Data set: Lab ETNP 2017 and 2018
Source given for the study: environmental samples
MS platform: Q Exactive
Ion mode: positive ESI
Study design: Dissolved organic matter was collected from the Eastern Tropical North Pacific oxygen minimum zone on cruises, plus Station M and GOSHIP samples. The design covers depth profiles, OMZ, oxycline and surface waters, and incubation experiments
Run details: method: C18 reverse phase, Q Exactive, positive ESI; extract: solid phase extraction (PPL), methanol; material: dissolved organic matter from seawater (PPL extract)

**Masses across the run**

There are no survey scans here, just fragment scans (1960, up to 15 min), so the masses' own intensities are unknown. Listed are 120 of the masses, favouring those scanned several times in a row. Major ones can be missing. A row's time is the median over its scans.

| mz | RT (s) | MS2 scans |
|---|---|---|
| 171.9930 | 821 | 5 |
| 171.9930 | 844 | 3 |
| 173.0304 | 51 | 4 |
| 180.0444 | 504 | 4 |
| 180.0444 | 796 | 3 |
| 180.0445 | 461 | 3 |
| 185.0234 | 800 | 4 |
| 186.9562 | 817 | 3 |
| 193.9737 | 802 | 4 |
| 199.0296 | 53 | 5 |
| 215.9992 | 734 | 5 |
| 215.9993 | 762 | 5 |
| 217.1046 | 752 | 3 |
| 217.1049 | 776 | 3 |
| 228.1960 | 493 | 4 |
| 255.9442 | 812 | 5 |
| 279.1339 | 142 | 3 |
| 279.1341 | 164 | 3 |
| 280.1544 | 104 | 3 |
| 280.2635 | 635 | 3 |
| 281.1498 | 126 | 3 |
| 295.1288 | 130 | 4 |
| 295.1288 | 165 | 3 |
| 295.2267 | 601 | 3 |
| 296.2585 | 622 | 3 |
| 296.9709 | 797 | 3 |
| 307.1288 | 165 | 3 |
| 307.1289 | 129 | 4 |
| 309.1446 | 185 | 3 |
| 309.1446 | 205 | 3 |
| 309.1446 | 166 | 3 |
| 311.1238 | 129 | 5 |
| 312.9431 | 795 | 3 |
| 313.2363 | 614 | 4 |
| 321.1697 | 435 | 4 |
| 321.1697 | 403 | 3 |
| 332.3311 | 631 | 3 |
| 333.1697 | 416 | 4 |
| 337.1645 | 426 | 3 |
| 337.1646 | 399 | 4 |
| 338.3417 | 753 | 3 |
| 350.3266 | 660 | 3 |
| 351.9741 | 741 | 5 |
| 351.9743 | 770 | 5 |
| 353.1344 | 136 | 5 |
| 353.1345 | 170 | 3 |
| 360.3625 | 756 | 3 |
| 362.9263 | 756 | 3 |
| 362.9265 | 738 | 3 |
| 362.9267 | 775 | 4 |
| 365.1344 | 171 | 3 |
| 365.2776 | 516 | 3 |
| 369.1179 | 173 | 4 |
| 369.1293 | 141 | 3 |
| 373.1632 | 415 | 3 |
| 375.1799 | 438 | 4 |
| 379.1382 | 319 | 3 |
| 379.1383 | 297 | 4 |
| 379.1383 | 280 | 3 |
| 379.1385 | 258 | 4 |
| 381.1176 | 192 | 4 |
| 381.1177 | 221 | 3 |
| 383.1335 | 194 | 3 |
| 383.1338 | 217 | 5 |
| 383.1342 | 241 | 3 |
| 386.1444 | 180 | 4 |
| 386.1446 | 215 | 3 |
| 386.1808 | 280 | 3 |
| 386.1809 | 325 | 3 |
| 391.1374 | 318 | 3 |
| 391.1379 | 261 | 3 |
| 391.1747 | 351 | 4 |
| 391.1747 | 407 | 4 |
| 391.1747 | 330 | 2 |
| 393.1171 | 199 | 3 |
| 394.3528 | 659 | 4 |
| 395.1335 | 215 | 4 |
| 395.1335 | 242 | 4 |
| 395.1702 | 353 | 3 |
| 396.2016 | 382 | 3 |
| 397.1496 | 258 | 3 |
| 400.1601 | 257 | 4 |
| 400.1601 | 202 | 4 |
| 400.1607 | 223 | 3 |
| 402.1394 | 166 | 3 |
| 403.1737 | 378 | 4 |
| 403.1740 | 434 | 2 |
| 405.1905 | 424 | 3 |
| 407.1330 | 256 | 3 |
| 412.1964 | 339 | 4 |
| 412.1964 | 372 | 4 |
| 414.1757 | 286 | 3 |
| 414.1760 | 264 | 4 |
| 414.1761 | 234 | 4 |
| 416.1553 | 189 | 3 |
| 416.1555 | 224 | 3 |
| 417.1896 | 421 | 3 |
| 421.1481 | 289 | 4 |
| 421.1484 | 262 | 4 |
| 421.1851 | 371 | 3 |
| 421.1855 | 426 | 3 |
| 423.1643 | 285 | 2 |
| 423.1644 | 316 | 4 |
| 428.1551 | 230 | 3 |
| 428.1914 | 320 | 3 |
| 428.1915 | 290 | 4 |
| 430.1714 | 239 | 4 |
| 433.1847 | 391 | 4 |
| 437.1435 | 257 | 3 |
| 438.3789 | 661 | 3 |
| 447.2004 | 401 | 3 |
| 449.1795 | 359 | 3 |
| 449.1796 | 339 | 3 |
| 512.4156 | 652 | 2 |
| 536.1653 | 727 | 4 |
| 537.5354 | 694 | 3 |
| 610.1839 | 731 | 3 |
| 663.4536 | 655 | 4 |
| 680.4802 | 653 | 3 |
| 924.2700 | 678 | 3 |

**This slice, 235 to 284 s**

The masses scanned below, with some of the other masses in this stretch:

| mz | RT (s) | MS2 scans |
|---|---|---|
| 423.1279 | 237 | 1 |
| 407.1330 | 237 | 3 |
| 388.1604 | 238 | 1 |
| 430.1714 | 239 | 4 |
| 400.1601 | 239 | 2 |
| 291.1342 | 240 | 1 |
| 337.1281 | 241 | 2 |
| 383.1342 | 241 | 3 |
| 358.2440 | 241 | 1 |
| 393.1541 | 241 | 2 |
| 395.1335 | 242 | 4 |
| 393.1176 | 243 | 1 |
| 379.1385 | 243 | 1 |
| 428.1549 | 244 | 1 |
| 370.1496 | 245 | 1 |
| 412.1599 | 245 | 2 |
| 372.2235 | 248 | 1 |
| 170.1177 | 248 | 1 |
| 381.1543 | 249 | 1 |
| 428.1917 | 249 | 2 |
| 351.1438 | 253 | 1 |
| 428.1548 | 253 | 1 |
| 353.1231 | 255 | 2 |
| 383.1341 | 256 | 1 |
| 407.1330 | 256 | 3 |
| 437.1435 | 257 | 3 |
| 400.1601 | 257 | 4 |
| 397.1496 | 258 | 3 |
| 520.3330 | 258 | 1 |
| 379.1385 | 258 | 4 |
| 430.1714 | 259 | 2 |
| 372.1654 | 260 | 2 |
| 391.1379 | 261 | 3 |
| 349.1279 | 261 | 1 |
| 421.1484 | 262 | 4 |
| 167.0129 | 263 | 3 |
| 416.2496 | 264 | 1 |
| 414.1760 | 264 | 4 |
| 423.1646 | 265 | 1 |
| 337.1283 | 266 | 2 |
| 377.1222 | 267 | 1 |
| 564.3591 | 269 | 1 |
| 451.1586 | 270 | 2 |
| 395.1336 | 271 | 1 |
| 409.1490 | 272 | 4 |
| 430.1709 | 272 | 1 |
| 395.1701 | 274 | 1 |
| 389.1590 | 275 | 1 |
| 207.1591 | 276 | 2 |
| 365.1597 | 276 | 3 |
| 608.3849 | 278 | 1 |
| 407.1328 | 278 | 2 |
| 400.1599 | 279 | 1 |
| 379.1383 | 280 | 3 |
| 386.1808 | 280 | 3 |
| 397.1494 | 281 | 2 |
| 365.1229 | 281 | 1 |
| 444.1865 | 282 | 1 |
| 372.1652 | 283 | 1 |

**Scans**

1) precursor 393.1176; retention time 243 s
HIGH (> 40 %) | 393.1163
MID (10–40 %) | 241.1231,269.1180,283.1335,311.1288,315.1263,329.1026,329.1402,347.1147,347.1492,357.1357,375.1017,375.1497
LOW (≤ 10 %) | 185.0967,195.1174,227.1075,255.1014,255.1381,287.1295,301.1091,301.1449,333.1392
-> Precursor loses CH2O2 + H2O to 329.1026. Composition C19H21O9+; not identified further. May be an in-source fragment. Confidence 0.92.

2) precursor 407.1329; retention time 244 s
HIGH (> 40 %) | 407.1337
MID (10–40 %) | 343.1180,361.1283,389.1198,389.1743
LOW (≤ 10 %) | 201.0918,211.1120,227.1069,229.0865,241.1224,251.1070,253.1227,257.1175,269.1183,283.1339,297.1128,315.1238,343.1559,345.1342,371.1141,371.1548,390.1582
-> Precursor loses CH2O2 to 361.1283, CH2O2 + H2O to 343.1180. Tentative composition C20H23O9+. A better scan would help confirm this. Confidence 0.80.

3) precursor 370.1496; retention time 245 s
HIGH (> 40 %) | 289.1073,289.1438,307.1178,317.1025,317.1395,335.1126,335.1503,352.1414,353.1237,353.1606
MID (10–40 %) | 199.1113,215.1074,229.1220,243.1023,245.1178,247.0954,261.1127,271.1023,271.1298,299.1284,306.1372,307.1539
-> Precursor loses NH3 to 353.1237, H2O + NH3 to 335.1126. C17H24NO8+; most likely C17H20O8 as [M+NH4]+. No structure assigned. Confidence 0.88.

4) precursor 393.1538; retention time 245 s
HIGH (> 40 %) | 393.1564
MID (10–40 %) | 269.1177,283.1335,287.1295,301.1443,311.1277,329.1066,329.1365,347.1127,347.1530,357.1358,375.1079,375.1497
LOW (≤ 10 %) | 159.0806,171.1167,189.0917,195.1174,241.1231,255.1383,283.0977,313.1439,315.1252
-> Precursor loses C2H6O to 347.1127. C20H25O8+; most likely C20H24O8 as [M+H]+. No structure assigned. A better scan would help confirm this. Confidence 0.87.

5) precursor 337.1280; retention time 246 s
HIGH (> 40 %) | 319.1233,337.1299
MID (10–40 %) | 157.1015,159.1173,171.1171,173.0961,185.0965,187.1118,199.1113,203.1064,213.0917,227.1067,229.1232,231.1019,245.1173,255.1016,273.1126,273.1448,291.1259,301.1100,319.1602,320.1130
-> Precursor loses CH2O2 + H2O to 273.1126. Tentative composition C17H21O7+. Confidence 0.67.

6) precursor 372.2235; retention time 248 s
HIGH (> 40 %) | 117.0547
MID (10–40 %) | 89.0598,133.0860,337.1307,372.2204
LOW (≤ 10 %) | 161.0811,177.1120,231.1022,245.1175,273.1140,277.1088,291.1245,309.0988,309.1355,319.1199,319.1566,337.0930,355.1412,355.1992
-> Tentatively COC(=O)COCCOCCOCCOCCOCCOCCO or a related isomer (C15H30O9, [M+NH4]+). Confidence 0.52. Likely class: Carboxylic acids and derivatives.
Possible structures for C15H30O9 [M+NH4]+ (probability):
  COC(=O)COCCOCCOCCOCCOCCOCCO 0.17
  O=C(O)CCOCCOCCOCCOCCOCCOCCO 0.04
  not listed 0.79

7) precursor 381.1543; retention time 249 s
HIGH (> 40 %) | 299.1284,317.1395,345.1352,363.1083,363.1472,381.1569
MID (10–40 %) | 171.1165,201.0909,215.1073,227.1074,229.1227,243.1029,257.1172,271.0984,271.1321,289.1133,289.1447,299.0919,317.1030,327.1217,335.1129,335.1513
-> Precursor loses C2H6O to 335.1129, 3 H2O to 327.1217, CH2O2 + H2O to 317.1395, C6H12O6 to 201.0909. C19H25O8+; most likely C19H24O8 as [M+H]+. No structure assigned. Confidence 0.98.

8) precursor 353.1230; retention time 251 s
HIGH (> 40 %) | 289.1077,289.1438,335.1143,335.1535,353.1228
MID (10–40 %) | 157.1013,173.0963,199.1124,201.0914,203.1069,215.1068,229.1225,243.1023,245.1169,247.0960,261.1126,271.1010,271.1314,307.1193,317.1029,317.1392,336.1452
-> Precursor loses 2 H2O to 317.1029, CH2O2 + H2O to 289.1077. C17H21O8+; most likely C17H20O8 as [M+H]+. No structure assigned. Confidence 0.88.

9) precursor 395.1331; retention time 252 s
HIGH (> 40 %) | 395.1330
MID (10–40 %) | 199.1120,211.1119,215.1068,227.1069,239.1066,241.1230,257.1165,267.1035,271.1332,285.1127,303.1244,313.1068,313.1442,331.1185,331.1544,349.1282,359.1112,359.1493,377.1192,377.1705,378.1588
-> Precursor loses 2 H2O to 359.1112, CH2O2 to 349.1282, CH2O2 + H2O to 331.1185. C19H23O9+; most likely C19H22O9 as [M+H]+. No structure assigned. Confidence 0.93.

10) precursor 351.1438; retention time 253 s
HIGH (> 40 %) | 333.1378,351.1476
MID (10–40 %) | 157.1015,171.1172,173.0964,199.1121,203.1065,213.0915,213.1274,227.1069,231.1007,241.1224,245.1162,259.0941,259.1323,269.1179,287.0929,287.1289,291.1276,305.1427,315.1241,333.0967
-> Precursor loses 2 H2O to 315.1241, CH2O2 + H2O to 287.1289. Low-mass fragments fit 171.1172 C13H15+, 157.1015 C12H13+. No formula scored well. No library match.

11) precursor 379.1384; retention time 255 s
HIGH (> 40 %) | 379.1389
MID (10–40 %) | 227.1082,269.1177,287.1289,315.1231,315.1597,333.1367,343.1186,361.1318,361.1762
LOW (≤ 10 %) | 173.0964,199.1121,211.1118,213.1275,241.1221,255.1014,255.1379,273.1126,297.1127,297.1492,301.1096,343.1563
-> Precursor loses 2 H2O to 343.1186, CH2O2 + H2O to 315.1231. Tentative composition C19H23O8+. Confidence 0.89.

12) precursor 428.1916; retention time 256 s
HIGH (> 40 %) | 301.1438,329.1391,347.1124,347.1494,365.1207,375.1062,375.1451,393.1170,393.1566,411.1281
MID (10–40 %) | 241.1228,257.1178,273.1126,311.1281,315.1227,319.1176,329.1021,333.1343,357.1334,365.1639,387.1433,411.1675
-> C20H30NO9+; most likely C20H26O9 as [M+NH4]+. No structure assigned. Confidence 0.95.

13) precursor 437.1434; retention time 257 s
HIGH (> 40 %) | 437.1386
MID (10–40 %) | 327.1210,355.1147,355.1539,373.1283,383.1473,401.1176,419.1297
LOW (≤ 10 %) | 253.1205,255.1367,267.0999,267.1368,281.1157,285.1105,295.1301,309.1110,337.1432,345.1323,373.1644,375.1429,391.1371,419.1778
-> Likely metal adduct ion. Confidence 0.80.

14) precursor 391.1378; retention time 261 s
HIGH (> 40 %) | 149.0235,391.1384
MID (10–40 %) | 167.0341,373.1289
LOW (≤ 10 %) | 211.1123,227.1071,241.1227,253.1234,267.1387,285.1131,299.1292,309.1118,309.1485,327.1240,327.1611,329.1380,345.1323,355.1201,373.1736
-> Tentative formulas, best first: C20H23O8+, score 0.76. Top candidate: [M+H]+ of C20H22O8. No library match.

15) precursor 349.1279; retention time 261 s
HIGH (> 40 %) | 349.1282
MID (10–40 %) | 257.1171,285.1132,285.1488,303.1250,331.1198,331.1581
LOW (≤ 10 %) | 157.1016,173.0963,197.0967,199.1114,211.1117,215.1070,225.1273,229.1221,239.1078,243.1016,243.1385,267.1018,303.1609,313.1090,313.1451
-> Precursor loses CH2O2 + H2O to 285.1132, C6H8O6 to 173.0963. C18H21O7+; most likely C18H20O7 as [M+H]+. No structure assigned. Confidence 0.80.

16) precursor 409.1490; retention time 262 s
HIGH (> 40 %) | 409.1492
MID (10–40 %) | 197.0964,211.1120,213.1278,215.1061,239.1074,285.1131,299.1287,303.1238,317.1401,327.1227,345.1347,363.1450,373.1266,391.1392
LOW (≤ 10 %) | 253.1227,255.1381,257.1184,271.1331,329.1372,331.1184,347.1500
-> Precursor loses H2O to 391.1392, CH2O2 to 363.1450. Tentatively Eurycomanone, C=C1C(O)C2(O)OCC34C(CC5C(C)=CC(=O)C(O)C5(C)C23)OC(=O)C(O)C14O or a related isomer (C20H24O9, [M+H]+). Confidence 0.57.
Possible structures for C20H24O9 [M+H]+ (probability):
  Eurycomanone, C=C1C(O)C2(O)OCC34C(CC5C(C)=CC(=O)C(O)C5(C)C23)OC(=O)C(O)C14O 0.19
  CC1C(=O)OC2C(O)C34C5CC(C(C)(C)C)C36CC(=O)OC6OC4(C(=O)O5)C12O 0.09
  CC1=CC(=O)C(O)C2(C)C1CC1OC(=O)C(O)C3(O)C(C)C4(O)C(=O)OCC13C42 0.07
  not listed 0.65

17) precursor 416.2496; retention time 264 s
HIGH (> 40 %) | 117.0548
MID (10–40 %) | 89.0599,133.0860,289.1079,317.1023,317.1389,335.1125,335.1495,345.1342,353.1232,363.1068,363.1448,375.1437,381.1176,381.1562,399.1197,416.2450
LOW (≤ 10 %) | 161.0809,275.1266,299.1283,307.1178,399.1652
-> Composition C17H38NO10+; not identified further. A better scan would help confirm this. Much of the strong signal is not assigned to this ion.

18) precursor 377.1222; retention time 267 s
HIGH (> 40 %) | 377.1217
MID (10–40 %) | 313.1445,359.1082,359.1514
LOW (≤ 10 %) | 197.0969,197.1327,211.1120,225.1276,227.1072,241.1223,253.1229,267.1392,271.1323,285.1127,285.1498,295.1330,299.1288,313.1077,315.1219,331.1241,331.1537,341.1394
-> Composition C19H21O8+; not identified further. May be an in-source fragment.

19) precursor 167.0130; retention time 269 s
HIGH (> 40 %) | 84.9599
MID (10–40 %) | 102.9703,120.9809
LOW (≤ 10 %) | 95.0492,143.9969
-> Likely inorganic or metal-containing ion. Confidence 0.80.

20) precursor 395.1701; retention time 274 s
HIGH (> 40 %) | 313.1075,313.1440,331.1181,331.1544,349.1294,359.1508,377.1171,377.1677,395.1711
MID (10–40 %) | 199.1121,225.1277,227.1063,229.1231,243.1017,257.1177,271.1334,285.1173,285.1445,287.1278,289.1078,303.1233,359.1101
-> Precursor loses C2H6O to 349.1294, CH2O2 + H2O to 331.1544. C20H27O8+; most likely C20H26O8 as [M+H]+. No structure assigned. Confidence 0.95.

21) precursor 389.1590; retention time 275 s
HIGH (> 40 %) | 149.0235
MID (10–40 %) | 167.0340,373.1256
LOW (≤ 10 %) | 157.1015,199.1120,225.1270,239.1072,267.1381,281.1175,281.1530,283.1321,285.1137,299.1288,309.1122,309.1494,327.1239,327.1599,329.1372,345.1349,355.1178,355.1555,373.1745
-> Tentative composition C21H25O7+. This ion alone may not settle the call. Confidence 0.60.

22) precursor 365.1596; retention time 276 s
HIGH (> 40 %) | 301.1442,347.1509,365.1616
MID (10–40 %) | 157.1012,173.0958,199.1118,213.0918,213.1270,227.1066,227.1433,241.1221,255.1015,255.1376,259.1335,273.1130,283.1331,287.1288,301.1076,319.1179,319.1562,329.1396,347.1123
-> Precursor loses 2 H2O to 329.1396, C2H6O to 319.1179, CH2O2 + H2O to 301.1442. C19H25O7+; most likely C19H24O7 as [M+H]+. No structure assigned. Confidence 0.89.

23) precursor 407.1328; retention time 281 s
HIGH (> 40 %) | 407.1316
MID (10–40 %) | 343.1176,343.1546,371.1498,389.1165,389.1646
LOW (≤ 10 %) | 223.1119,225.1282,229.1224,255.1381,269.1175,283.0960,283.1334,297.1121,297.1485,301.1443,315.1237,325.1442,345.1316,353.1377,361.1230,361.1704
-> Precursor loses CH2O2 + H2O to 343.1176. No formula scored well. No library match.

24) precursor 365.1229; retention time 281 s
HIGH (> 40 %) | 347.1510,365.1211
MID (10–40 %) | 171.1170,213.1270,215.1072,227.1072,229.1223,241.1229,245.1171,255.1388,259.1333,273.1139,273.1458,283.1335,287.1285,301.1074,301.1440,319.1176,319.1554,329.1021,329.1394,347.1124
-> Precursor loses H2O to 347.1124, 2 H2O to 329.1021, CH2O2 to 319.1176, CH2O2 + H2O to 301.1074. Low-mass fragments fit 171.1170 C13H15+. No formula scored well. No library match.

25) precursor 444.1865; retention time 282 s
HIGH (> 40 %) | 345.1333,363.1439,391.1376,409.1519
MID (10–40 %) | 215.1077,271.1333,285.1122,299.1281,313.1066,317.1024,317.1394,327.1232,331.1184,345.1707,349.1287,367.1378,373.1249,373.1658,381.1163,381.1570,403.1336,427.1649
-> C20H30NO10+; most likely C20H26O10 as [M+NH4]+. No structure assigned. Confidence 0.95.

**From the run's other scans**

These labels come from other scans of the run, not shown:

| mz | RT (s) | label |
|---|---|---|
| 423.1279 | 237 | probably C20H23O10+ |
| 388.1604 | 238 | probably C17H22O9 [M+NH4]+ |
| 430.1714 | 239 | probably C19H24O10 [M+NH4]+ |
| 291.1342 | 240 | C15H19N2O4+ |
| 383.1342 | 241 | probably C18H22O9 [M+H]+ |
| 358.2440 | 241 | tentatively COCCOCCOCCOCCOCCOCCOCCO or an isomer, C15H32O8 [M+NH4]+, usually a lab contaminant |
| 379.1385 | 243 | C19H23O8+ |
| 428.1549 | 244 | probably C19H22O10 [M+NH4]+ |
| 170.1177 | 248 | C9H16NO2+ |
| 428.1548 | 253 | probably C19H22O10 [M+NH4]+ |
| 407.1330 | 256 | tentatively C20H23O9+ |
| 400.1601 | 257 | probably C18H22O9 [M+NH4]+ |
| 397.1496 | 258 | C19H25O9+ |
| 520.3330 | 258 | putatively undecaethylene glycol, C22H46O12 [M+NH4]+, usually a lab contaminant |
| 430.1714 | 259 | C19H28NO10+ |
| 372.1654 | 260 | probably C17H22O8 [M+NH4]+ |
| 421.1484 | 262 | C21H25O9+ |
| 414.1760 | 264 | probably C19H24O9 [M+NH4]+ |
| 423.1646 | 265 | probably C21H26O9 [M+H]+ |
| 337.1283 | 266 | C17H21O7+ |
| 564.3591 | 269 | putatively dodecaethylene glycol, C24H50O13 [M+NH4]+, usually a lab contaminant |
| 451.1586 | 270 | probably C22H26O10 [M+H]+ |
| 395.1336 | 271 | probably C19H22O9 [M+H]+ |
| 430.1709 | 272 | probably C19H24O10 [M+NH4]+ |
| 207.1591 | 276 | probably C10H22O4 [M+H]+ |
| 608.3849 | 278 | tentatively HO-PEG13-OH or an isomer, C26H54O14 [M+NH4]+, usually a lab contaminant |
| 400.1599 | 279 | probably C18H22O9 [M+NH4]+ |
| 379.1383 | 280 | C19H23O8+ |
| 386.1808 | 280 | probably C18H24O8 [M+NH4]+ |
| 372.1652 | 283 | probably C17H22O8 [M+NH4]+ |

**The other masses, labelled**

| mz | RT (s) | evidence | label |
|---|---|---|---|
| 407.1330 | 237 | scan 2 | tentatively C20H23O9+ |
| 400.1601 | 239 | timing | probably [M+NH4]+ of the molecule that gives 383.1342 (C18H22O9) |
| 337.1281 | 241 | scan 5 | tentatively C17H21O7+ |
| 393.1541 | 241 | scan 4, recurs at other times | probably C20H24O8 [M+H]+ (perhaps background, or a peak's tail) |
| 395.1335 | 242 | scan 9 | probably C19H22O9 [M+H]+ |
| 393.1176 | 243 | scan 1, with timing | probably [M+H-H2O]+ of the molecule that gives 428.1549 (C19H22O10) |
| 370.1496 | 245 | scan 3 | probably C17H20O8 [M+NH4]+ |
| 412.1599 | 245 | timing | probably [M+NH4]+ of the molecule that gives 395.1335 (C19H22O9) |
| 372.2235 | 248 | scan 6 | tentatively COC(=O)COCCOCCOCCOCCOCCOCCO or an isomer, C15H30O9 [M+NH4]+, usually a lab contaminant |
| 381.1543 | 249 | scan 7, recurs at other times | probably C19H24O8 [M+H]+ (perhaps background, or a peak's tail) |
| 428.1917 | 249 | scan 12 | probably C20H26O9 [M+NH4]+ |
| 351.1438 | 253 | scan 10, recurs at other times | unknown (perhaps background, or a peak's tail) |
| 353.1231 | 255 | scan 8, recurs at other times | probably C17H20O8 [M+H]+ (perhaps background, or a peak's tail) |
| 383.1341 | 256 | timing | probably [M+H]+ of the molecule that gives 400.1601 (C18H22O9) |
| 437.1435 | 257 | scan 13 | probably a metal adduct ion |
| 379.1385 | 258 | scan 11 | tentatively C19H23O8+ |
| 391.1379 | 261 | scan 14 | unknown |
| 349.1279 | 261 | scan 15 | probably C18H20O7 [M+H]+ |
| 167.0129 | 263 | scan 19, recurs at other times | probably an inorganic or metal-containing ion (perhaps background, or a peak's tail) |
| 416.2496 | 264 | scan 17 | probably C17H38NO10+ (the spectrum may be mixed) |
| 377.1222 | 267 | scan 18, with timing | probably [M+H-H2O]+ of the molecule that gives 395.1336 (C19H22O9) |
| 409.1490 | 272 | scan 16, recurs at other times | tentatively Eurycomanone or an isomer, C20H24O9 [M+H]+ (perhaps background, or a peak's tail) |
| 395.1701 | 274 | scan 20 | probably C20H26O8 [M+H]+ |
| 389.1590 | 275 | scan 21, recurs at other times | tentatively C21H25O7+ (perhaps background, or a peak's tail) |
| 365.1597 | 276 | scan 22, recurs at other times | probably C19H24O7 [M+H]+ (perhaps background, or a peak's tail) |
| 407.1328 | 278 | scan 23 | unknown |
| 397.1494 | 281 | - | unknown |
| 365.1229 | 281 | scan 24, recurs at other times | unknown (perhaps background, or a peak's tail) |
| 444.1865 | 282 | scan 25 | probably C20H26O10 [M+NH4]+ |

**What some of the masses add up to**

- At 241 s, 2 masses probably come from one molecule, C18H22O9: 383.1342 [M+H]+ and 400.1601 [M+NH4]+.
- At 242 s, 2 masses probably come from one molecule, C19H22O9: 395.1335 [M+H]+ and 412.1599 [M+NH4]+.
- At 244 s, 2 masses probably come from one molecule, C19H22O10: 428.1549 [M+NH4]+ and 393.1176 [M+H-H2O]+.
- At 257 s, 2 masses probably come from one molecule, C18H22O9: 400.1601 [M+NH4]+ and 383.1341 [M+H]+.
- At 271 s, 2 masses probably come from one molecule, C19H22O9: 395.1336 [M+H]+ and 377.1222 [M+H-H2O]+.